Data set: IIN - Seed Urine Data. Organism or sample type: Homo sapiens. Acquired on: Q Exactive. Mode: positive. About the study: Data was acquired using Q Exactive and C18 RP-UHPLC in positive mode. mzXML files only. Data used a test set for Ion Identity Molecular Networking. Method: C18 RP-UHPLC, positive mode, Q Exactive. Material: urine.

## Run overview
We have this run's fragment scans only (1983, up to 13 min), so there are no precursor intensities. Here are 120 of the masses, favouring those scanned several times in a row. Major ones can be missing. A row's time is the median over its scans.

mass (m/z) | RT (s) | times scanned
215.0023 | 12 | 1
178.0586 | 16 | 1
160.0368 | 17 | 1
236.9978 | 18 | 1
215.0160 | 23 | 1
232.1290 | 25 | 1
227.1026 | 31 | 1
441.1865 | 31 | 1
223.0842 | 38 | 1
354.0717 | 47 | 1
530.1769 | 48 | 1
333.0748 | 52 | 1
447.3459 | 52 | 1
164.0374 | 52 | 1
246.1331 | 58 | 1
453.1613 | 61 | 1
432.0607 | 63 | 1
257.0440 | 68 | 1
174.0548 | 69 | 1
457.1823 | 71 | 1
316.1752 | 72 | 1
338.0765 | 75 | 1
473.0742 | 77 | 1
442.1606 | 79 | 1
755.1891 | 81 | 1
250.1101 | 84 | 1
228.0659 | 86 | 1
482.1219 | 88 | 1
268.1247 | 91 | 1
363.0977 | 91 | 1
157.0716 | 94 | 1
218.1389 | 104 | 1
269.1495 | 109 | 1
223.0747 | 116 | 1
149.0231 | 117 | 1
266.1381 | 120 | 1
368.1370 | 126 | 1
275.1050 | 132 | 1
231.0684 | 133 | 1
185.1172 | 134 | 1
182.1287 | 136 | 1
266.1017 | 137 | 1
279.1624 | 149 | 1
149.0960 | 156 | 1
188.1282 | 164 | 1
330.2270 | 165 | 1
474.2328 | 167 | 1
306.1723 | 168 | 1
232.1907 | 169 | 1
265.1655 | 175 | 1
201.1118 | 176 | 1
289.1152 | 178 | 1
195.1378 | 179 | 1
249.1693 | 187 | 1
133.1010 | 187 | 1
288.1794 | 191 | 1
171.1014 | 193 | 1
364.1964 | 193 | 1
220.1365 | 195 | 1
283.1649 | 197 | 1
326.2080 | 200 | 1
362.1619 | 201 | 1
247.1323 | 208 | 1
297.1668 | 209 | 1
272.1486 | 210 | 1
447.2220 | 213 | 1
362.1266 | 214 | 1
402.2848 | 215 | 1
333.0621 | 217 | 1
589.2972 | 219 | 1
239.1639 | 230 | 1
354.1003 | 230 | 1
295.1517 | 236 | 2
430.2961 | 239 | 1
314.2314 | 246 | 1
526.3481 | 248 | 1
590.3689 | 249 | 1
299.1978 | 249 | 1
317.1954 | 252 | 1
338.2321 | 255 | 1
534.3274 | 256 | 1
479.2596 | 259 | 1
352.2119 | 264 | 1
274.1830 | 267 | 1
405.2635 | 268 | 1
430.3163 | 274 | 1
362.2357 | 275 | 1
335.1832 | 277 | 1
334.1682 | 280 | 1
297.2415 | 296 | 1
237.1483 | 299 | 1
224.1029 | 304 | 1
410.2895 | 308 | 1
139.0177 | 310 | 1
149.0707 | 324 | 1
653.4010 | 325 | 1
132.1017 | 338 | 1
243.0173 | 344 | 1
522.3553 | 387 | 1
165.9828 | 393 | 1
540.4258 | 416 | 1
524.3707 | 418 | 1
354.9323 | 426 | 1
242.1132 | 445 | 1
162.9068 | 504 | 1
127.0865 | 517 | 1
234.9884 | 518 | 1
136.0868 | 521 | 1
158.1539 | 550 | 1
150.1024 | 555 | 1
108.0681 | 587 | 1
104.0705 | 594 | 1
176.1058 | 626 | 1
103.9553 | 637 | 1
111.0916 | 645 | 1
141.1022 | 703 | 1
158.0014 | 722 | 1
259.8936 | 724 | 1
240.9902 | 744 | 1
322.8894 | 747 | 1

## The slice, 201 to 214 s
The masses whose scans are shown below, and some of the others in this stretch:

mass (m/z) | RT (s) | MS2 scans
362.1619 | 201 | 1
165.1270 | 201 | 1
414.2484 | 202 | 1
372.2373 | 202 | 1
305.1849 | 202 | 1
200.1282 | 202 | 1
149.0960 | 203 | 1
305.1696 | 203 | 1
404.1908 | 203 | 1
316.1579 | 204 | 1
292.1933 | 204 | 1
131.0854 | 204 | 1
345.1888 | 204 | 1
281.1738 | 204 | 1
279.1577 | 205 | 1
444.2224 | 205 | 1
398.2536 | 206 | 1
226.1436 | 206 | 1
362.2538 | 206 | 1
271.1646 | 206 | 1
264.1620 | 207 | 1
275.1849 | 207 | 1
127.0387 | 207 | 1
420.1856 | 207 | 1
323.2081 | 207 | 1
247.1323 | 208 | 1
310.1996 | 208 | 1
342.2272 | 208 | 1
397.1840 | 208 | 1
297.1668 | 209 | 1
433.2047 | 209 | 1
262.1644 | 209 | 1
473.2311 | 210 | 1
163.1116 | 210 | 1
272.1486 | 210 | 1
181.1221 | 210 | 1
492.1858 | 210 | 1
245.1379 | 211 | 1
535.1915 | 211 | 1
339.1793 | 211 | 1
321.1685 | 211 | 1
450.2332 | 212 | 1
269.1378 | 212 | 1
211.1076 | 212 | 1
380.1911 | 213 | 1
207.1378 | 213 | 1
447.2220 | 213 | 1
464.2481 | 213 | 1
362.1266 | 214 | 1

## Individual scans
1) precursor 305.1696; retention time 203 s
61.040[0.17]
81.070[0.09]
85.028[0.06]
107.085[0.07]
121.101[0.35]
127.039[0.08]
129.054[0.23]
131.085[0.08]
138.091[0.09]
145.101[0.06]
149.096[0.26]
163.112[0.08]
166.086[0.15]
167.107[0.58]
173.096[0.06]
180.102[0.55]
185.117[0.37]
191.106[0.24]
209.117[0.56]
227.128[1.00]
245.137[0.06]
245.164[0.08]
Small ions: 163.112 C11H15O+, 149.096 C10H13O+, 145.101 C11H13+, 138.091 C8H12NO+, 131.085 C10H11+, 129.054 C6H9O3+, 127.039 C6H7O3+, 121.101 C9H13+, 107.085 C8H11+, 85.028 C4H5O2+, 81.070 C6H9+. Tentative formulas, best first: C13H25N2O6+ 0.39.

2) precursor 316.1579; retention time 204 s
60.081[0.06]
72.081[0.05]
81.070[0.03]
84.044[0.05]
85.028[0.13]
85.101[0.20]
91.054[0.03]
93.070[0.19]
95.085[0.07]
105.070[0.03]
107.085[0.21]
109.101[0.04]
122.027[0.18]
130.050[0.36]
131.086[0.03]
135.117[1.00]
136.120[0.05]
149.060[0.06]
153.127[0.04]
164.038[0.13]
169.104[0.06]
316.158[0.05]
Tentative formulas, best first: C15H26NO4S+ 0.70. The first would be C15H25NO4S as [M+H]+. Assuming C15H26NO4S+: assigned product ions: 169.104 C10H17S+, 164.038 C5H10NO3S+, 149.060 C9H9O2+, 135.117 C10H15+, 130.050 C5H8NO3+, 122.027 C3H8NO2S+, 109.101 C8H13+, 107.085 C8H11+, 95.085 C7H11+, 93.070 C7H9+, 85.101 C6H13+, 85.028 C4H5O2+, 84.044 C4H6NO+, 72.081 C4H10N+, 60.081 C3H10N+.

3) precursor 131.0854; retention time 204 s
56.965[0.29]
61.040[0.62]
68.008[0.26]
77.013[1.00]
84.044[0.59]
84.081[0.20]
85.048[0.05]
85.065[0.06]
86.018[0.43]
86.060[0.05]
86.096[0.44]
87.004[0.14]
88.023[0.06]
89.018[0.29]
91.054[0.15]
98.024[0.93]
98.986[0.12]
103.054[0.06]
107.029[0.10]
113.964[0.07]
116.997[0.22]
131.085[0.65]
Small ions: 103.054 C8H7+, 91.054 C7H7+.

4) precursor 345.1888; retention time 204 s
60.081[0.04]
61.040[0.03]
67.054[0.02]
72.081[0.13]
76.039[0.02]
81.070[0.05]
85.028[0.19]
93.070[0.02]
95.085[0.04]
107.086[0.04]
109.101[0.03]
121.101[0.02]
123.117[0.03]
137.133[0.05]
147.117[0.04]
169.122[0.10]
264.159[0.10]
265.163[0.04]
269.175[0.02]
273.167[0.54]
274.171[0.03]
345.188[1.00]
Likely formula C15H30O7 ([M+Na]+, ion C15H30NaO7+). Class: Organooxygen compounds. This ion alone may not settle the call.
Peaks:
345.188: C15H30NaO7+ (precursor)
273.167: C12H26NaO5+
169.122: C10H17O2+
147.117: C11H15+
137.133: C10H17+
123.117: C9H15+
109.101: C8H13+
107.086: C8H11+
95.085: C7H11+
93.070: C7H9+
85.028: C4H5O2+
81.070: C6H9+
67.054: C5H7+

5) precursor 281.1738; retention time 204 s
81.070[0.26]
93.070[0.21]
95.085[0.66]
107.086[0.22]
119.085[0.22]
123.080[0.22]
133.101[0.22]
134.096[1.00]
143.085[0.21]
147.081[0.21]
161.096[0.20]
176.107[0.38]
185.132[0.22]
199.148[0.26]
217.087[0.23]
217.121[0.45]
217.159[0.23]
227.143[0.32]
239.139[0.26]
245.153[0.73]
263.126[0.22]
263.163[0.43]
Neutral losses: H2O to 263.163, 2 H2O to 245.153, 3 H2O to 227.143, CH2O2 + H2O to 217.159. Small ions: 134.096 C9H12N+, 133.101 C10H13+, 123.080 C8H11O+, 119.085 C9H11+, 107.086 C8H11+, 95.085 C7H11+, 93.070 C7H9+, 81.070 C6H9+. Tentative formulas, best first: C10H26N4O3P+ 0.45.

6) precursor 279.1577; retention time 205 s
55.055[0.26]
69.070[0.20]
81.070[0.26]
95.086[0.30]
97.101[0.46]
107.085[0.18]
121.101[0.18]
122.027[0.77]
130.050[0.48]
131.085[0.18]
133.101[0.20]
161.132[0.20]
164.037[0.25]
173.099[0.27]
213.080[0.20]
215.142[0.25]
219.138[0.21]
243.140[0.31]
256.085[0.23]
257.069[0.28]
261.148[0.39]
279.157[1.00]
Tentative composition C14H24NaO4+. This ion alone may not settle the call.
Peaks:
279.157: C14H24NaO4+ (precursor)
219.138: C14H19O2+
161.132: C12H17+
133.101: C10H13+
131.085: C10H11+
121.101: C9H13+
107.085: C8H11+
97.101: C7H13+
95.086: C7H11+
81.070: C6H9+
69.070: C5H9+
55.055: C4H7+

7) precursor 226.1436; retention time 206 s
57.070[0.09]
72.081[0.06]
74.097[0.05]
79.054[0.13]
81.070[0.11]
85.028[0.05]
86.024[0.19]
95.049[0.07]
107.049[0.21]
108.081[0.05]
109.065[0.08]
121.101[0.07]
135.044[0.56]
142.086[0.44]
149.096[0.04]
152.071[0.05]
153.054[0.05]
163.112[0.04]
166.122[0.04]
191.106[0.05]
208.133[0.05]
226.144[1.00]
Ion formula C12H20NO3+; adduct and structure open.
Peaks:
226.144: C12H20NO3+ (precursor)
208.133: C12H18NO2+
191.106: C12H15O2+
166.122: C10H16NO+
163.112: C11H15O+
153.054: C8H9O3+
152.071: C8H10NO2+
149.096: C10H13O+
142.086: C7H12NO2+
121.101: C9H13+
109.065: C7H9O+
108.081: C7H10N+
107.049: C7H7O+
95.049: C6H7O+
86.024: C3H4NO2+
85.028: C4H5O2+
81.070: C6H9+
79.054: C6H7+
74.097: C4H12N+
72.081: C4H10N+
57.070: C4H9+

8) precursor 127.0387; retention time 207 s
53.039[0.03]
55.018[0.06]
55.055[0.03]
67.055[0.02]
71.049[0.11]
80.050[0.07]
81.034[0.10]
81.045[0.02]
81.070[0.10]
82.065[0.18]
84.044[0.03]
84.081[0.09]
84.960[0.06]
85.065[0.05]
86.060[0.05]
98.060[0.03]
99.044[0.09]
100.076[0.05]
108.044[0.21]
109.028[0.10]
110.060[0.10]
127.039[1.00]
Neutral losses: H2O to 109.028, CO to 99.044, CH2O2 to 81.034, C2H2O3 to 53.039. Small ions: 109.028 C6H5O2+, 99.044 C5H7O2+, 81.045 C4H5N2+, 81.034 C5H5O+, 71.049 C4H7O+, 67.055 C5H7+, 55.055 C4H7+, 55.018 C3H3O+, 53.039 C4H5+.

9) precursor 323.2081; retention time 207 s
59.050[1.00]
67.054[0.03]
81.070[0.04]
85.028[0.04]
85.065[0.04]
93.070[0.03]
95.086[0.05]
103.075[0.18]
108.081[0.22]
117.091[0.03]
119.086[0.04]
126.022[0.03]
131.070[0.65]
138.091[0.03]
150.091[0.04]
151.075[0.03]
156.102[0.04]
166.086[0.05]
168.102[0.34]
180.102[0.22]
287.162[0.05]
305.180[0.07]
Elutes with scan 4, and the two masses fit one molecule, C15H30O7, as [M+Na]+ there and [M+H]+ here. Going by this scan only: Small ions: 131.070 C6H11O3+, 108.081 C7H10N+, 103.075 C5H11O2+, 59.050 C3H7O+. Tentative formulas, best first: C16H27N4O3+ 0.18.

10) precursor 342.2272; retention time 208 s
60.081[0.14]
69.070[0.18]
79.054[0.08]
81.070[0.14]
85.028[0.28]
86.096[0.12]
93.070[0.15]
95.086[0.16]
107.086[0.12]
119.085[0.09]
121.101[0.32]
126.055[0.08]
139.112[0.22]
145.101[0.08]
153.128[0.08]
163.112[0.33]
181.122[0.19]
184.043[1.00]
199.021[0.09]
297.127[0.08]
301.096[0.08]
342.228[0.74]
Ion formula C18H32NO5+; adduct and structure open. This ion alone may not settle the call.
Peaks:
342.228: C18H32NO5+ (precursor)
181.122: C11H17O2+
163.112: C11H15O+
153.128: C10H17O+
145.101: C11H13+
139.112: C9H15O+
126.055: C6H8NO2+
121.101: C9H13+
119.085: C9H11+
107.086: C8H11+
95.086: C7H11+
93.070: C7H9+
86.096: C5H12N+
85.028: C4H5O2+
81.070: C6H9+
79.054: C6H7+
69.070: C5H9+
60.081: C3H10N+

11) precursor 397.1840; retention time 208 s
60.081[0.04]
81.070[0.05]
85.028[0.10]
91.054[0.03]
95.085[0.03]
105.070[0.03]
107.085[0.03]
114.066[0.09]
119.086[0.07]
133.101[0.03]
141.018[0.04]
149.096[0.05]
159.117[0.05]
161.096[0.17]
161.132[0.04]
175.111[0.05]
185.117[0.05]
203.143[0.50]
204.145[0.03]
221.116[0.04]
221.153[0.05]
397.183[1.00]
Small ions: 161.132 C12H17+, 159.117 C12H15+, 149.096 C10H13O+, 133.101 C10H13+, 119.086 C9H11+, 114.066 C4H8N3O+, 107.085 C8H11+, 105.070 C8H9+, 95.085 C7H11+, 91.054 C7H7+, 85.028 C4H5O2+, 81.070 C6H9+, 60.081 C3H10N+.

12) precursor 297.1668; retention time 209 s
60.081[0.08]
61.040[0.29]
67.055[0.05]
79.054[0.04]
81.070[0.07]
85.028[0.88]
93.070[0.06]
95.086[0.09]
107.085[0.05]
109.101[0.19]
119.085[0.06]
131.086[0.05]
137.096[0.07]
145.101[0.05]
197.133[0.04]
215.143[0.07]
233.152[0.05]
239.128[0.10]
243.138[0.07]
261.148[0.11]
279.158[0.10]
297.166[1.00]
Likely formula C14H26O5 ([M+Na]+, ion C14H26NaO5+). This ion alone may not settle the call.
Peaks:
297.166: C14H26NaO5+ (precursor)
279.158: C14H24NaO4+
233.152: C13H22NaO2+
145.101: C11H13+
137.096: C9H13O+
131.086: C10H11+
119.085: C9H11+
109.101: C8H13+
107.085: C8H11+
95.086: C7H11+
93.070: C7H9+
85.028: C4H5O2+
81.070: C6H9+
79.054: C6H7+
67.055: C5H7+

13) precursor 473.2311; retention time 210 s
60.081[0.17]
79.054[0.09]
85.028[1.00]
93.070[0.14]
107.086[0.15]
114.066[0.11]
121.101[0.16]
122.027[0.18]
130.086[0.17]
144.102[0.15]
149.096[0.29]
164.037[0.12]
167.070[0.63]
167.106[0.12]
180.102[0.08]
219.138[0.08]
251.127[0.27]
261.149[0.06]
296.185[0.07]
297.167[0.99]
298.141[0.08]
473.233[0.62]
Tentative composition C22H37N2O7S+.
Peaks:
473.233: C22H37N2O7S+ (precursor)
296.185: C16H26NO4+
261.149: C16H21O3+
251.127: C14H19O4+
219.138: C14H19O2+
180.102: C10H14NO2+
167.106: C10H15O2+
167.070: C9H11O3+
164.037: C5H10NO3S+
149.096: C10H13O+
144.102: C7H14NO2+
130.086: C6H12NO2+
122.027: C3H8NO2S+
121.101: C9H13+
107.086: C8H11+
93.070: C7H9+
85.028: C4H5O2+
79.054: C6H7+
60.081: C3H10N+
Possible structures for C22H36N2O7S [M+H]+ (probability):
CCC=CCC=CC(CC(=O)OC(CC(=O)[O-])C[N+](C)(C)C)SCC(NC(C)=O)C(=O)O (in silico) 0.13
other 0.87

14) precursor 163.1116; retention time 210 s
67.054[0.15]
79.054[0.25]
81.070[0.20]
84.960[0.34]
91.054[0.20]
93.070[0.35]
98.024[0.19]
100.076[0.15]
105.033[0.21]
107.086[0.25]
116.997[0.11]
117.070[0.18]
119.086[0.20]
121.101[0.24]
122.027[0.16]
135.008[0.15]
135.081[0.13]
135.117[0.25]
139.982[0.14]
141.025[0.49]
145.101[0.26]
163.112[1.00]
Neutral losses: H2O to 145.101, CO to 135.117, C2H2O to 121.101, C2H6O to 117.070. Small ions: 145.101 C11H13+, 135.117 C10H15+, 135.081 C9H11O+, 121.101 C9H13+, 119.086 C9H11+, 117.070 C9H9+, 107.086 C8H11+, 93.070 C7H9+, 91.054 C7H7+, 81.070 C6H9+, 79.054 C6H7+, 67.054 C5H7+.

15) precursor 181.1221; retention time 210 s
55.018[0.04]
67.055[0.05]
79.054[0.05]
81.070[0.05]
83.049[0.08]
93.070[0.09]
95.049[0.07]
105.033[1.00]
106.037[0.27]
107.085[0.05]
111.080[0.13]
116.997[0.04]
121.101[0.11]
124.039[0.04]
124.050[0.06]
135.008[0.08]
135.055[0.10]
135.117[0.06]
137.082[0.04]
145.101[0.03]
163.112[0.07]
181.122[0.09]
Ion formula C11H17O2+; adduct and structure open. Possibly formed in the source. Much of the strong signal is not assigned to this ion.

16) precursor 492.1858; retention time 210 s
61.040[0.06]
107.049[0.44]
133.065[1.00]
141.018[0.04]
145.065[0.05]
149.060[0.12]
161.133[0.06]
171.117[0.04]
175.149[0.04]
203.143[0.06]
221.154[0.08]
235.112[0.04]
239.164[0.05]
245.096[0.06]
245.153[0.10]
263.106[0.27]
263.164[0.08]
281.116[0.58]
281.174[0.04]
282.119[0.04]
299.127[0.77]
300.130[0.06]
Tentatively Enterolactone 3''-glucuronide, O=C1OCC(Cc2cccc(OC3OC(C(=O)O)C(O)C(O)C3O)c2)C1Cc1cccc(O)c1 or a related isomer (C24H26O10, [M+NH4]+). Class: Lignan glycosides.
Peaks:
299.127: C18H19O4+
281.116: C18H17O3+
263.164: C16H23O3+
263.106: C18H15O2+
245.153: C16H21O2+
245.096: C18H13O+
239.164: C14H23O3+
235.112: C17H15O+
221.154: C14H21O2+
203.143: C14H19O+
161.133: C12H17+
149.060: C9H9O2+
145.065: C10H9O+
133.065: C9H9O+
107.049: C7H7O+
Possible structures for C24H26O10 [M+NH4]+ (probability):
Enterolactone 3''-glucuronide, O=C1OCC(Cc2cccc(OC3OC(C(=O)O)C(O)C(O)C3O)c2)C1Cc1cccc(O)c1 0.07
Enterolactone 3'-glucuronide, O=C1OCC(Cc2cccc(O)c2)C1Cc1cccc(OC2OC(C(=O)O)C(O)C(O)C2O)c1 0.07
other 0.86

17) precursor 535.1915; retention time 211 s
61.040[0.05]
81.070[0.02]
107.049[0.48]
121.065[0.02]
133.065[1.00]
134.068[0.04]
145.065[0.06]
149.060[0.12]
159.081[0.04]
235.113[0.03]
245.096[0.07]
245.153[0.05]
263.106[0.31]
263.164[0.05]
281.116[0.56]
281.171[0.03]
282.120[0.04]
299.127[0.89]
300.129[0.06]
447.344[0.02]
Tentative formulas, best first: C25H31N2O11+ 0.51. Assuming C25H31N2O11+: fragments: 299.127 C18H19O4+, 281.116 C18H17O3+, 263.164 C16H23O3+, 263.106 C18H15O2+, 245.153 C16H21O2+, 245.096 C18H13O+, 159.081 C11H11O+, 149.060 C9H9O2+, 145.065 C10H9O+, 133.065 C9H9O+, 107.049 C7H7O+.

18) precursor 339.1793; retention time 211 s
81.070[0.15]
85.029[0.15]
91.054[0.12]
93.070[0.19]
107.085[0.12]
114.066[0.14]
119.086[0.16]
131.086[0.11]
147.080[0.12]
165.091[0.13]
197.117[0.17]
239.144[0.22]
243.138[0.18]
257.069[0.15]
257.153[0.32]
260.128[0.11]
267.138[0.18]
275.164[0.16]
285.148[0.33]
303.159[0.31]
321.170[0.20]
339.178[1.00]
Likely formula C18H26O6 ([M+H]+, ion C18H27O6+).
Peaks:
339.178: C18H27O6+ (precursor)
321.170: C18H25O5+
303.159: C18H23O4+
285.148: C18H21O3+
275.164: C17H23O3+
267.138: C18H19O2+
257.153: C17H21O2+
243.138: C16H19O2+
239.144: C17H19O+
197.117: C11H17O3+
165.091: C10H13O2+
147.080: C10H11O+
131.086: C10H11+
119.086: C9H11+
107.085: C8H11+
93.070: C7H9+
91.054: C7H7+
85.029: C4H5O2+
81.070: C6H9+

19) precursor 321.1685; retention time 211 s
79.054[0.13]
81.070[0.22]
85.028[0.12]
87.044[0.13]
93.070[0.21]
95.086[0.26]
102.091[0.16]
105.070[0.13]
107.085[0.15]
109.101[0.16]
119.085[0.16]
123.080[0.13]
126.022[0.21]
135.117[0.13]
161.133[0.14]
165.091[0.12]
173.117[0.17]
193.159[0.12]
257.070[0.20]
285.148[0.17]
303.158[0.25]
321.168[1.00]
Comes out with scan 18, and together they fit one molecule, C18H26O6, as [M+H]+ there and [M+H-H2O]+ here. From this scan alone: Neutral losses: H2O to 303.158, 2 H2O to 285.148. Small ions: 173.117 C9H17O3+, 161.133 C12H17+, 135.117 C10H15+, 119.085 C9H11+, 109.101 C8H13+, 107.085 C8H11+, 105.070 C8H9+, 102.091 C5H12NO+, 95.086 C7H11+, 93.070 C7H9+, 87.044 C4H7O2+, 85.028 C4H5O2+, 81.070 C6H9+, 79.054 C6H7+.

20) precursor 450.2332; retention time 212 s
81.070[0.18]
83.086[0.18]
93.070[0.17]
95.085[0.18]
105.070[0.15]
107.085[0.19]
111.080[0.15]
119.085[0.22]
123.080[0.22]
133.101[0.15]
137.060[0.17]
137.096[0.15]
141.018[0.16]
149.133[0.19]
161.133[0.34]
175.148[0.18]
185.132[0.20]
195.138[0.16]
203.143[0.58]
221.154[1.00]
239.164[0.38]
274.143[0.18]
Tentative composition C20H36NO10+.
Peaks:
239.164: C14H23O3+
221.154: C14H21O2+
203.143: C14H19O+
195.138: C12H19O2+
185.132: C14H17+
175.148: C13H19+
161.133: C12H17+
149.133: C11H17+
141.018: C6H5O4+
137.096: C9H13O+
137.060: C8H9O2+
133.101: C10H13+
123.080: C8H11O+
119.085: C9H11+
111.080: C7H11O+
107.085: C8H11+
105.070: C8H9+
95.085: C7H11+
93.070: C7H9+
83.086: C6H11+
81.070: C6H9+

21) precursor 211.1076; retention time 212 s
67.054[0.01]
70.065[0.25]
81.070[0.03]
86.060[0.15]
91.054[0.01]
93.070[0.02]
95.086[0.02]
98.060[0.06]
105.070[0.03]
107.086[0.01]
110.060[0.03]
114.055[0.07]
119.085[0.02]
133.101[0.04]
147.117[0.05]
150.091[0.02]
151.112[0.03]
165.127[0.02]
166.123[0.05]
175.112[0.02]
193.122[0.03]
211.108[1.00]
Tentatively Cyclic-Pro-hyp, O=C1C2CC(O)CN2C(=O)C2CCCN12 or a related isomer (C10H14N2O3, [M+H]+). Class: Carboxylic acids and derivatives.
Peaks:
211.108: C10H15N2O3+ (precursor)
150.091: C9H12NO+
119.085: C9H11+
114.055: C5H8NO2+
110.060: C6H8NO+
107.086: C8H11+
105.070: C8H9+
98.060: C5H8NO+
95.086: C7H11+
93.070: C7H9+
91.054: C7H7+
86.060: C4H8NO+
81.070: C6H9+
70.065: C4H8N+
67.054: C5H7+
Possible structures for C10H14N2O3 [M+H]+ (probability):
Cyclic-Pro-hyp, O=C1C2CC(O)CN2C(=O)C2CCCN12 0.33
other 0.67

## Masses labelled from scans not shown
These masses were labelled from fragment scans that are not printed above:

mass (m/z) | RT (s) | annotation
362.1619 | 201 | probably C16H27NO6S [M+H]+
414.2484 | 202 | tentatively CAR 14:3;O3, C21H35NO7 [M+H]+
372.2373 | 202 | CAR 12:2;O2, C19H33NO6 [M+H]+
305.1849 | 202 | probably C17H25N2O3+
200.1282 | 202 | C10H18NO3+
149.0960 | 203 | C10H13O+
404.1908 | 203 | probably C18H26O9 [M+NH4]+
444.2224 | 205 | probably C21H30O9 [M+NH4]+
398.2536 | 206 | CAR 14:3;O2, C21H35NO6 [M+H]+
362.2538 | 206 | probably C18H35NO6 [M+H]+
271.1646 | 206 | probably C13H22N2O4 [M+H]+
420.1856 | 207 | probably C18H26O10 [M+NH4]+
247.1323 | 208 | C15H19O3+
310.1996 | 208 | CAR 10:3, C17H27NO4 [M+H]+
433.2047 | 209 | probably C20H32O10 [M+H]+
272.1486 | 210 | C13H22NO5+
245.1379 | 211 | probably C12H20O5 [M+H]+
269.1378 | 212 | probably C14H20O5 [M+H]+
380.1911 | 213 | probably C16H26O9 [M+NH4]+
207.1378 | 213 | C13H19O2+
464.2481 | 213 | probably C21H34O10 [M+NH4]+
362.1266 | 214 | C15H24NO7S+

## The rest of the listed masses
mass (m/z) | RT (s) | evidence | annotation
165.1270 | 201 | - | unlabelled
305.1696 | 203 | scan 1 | unlabelled
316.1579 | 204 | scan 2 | unlabelled
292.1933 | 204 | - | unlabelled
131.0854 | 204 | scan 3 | unlabelled
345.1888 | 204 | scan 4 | probably C15H30O7 [M+Na]+
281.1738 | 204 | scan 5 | unlabelled
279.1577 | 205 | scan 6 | tentatively C14H24NaO4+
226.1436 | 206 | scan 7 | C12H20NO3+
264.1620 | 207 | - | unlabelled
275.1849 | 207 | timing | probably [M+H]+ of the molecule that gives 297.1668 (C14H26O5)
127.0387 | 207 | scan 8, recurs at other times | unlabelled (perhaps background, or a peak's tail)
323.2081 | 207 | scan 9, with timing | probably [M+H]+ of the molecule that gives 345.1888 (C15H30O7)
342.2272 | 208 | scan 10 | probably C18H32NO5+
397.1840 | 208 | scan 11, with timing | probably [M+H-2H2O]+ of the molecule that gives 433.2047 (C20H32O10)
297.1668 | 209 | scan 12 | probably C14H26O5 [M+Na]+
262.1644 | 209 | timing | probably [M+NH4]+ of the molecule that gives 245.1379 (C12H20O5)
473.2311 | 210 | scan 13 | tentatively C22H37N2O7S+
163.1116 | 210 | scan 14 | unlabelled
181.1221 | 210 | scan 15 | probably C11H17O2+ (the spectrum may be mixed)
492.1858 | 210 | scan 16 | tentatively Enterolactone 3''-glucuronide or an isomer, C24H26O10 [M+NH4]+
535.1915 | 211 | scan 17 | unlabelled
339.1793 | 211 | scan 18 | probably C18H26O6 [M+H]+
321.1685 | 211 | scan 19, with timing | probably [M+H-H2O]+ of the molecule that gives 339.1793 (C18H26O6)
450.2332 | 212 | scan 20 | tentatively C20H36NO10+
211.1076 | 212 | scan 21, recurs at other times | tentatively Cyclic-Pro-hyp or an isomer, C10H14N2O3 [M+H]+ (perhaps background, or a peak's tail)
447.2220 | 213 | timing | probably [M+H]+ of the molecule that gives 464.2481 (C21H34O10)

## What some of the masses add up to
- At 204 s, 2 masses probably come from one molecule, C15H30O7: 345.1888 [M+Na]+ and 323.2081 [M+H]+.
- At 209 s, 2 masses probably come from one molecule, C14H26O5: 297.1668 [M+Na]+ and 275.1849 [M+H]+.
- At 209 s, 2 masses probably come from one molecule, C20H32O10: 433.2047 [M+H]+ and 397.1840 [M+H-2H2O]+.
- At 211 s, 2 masses probably come from one molecule, C12H20O5: 245.1379 [M+H]+ and 262.1644 [M+NH4]+.
- At 211 s, 2 masses probably come from one molecule, C18H26O6: 339.1793 [M+H]+ and 321.1685 [M+H-H2O]+.
- At 213 s, 2 masses probably come from one molecule, C21H34O10: 464.2481 [M+NH4]+ and 447.2220 [M+H]+.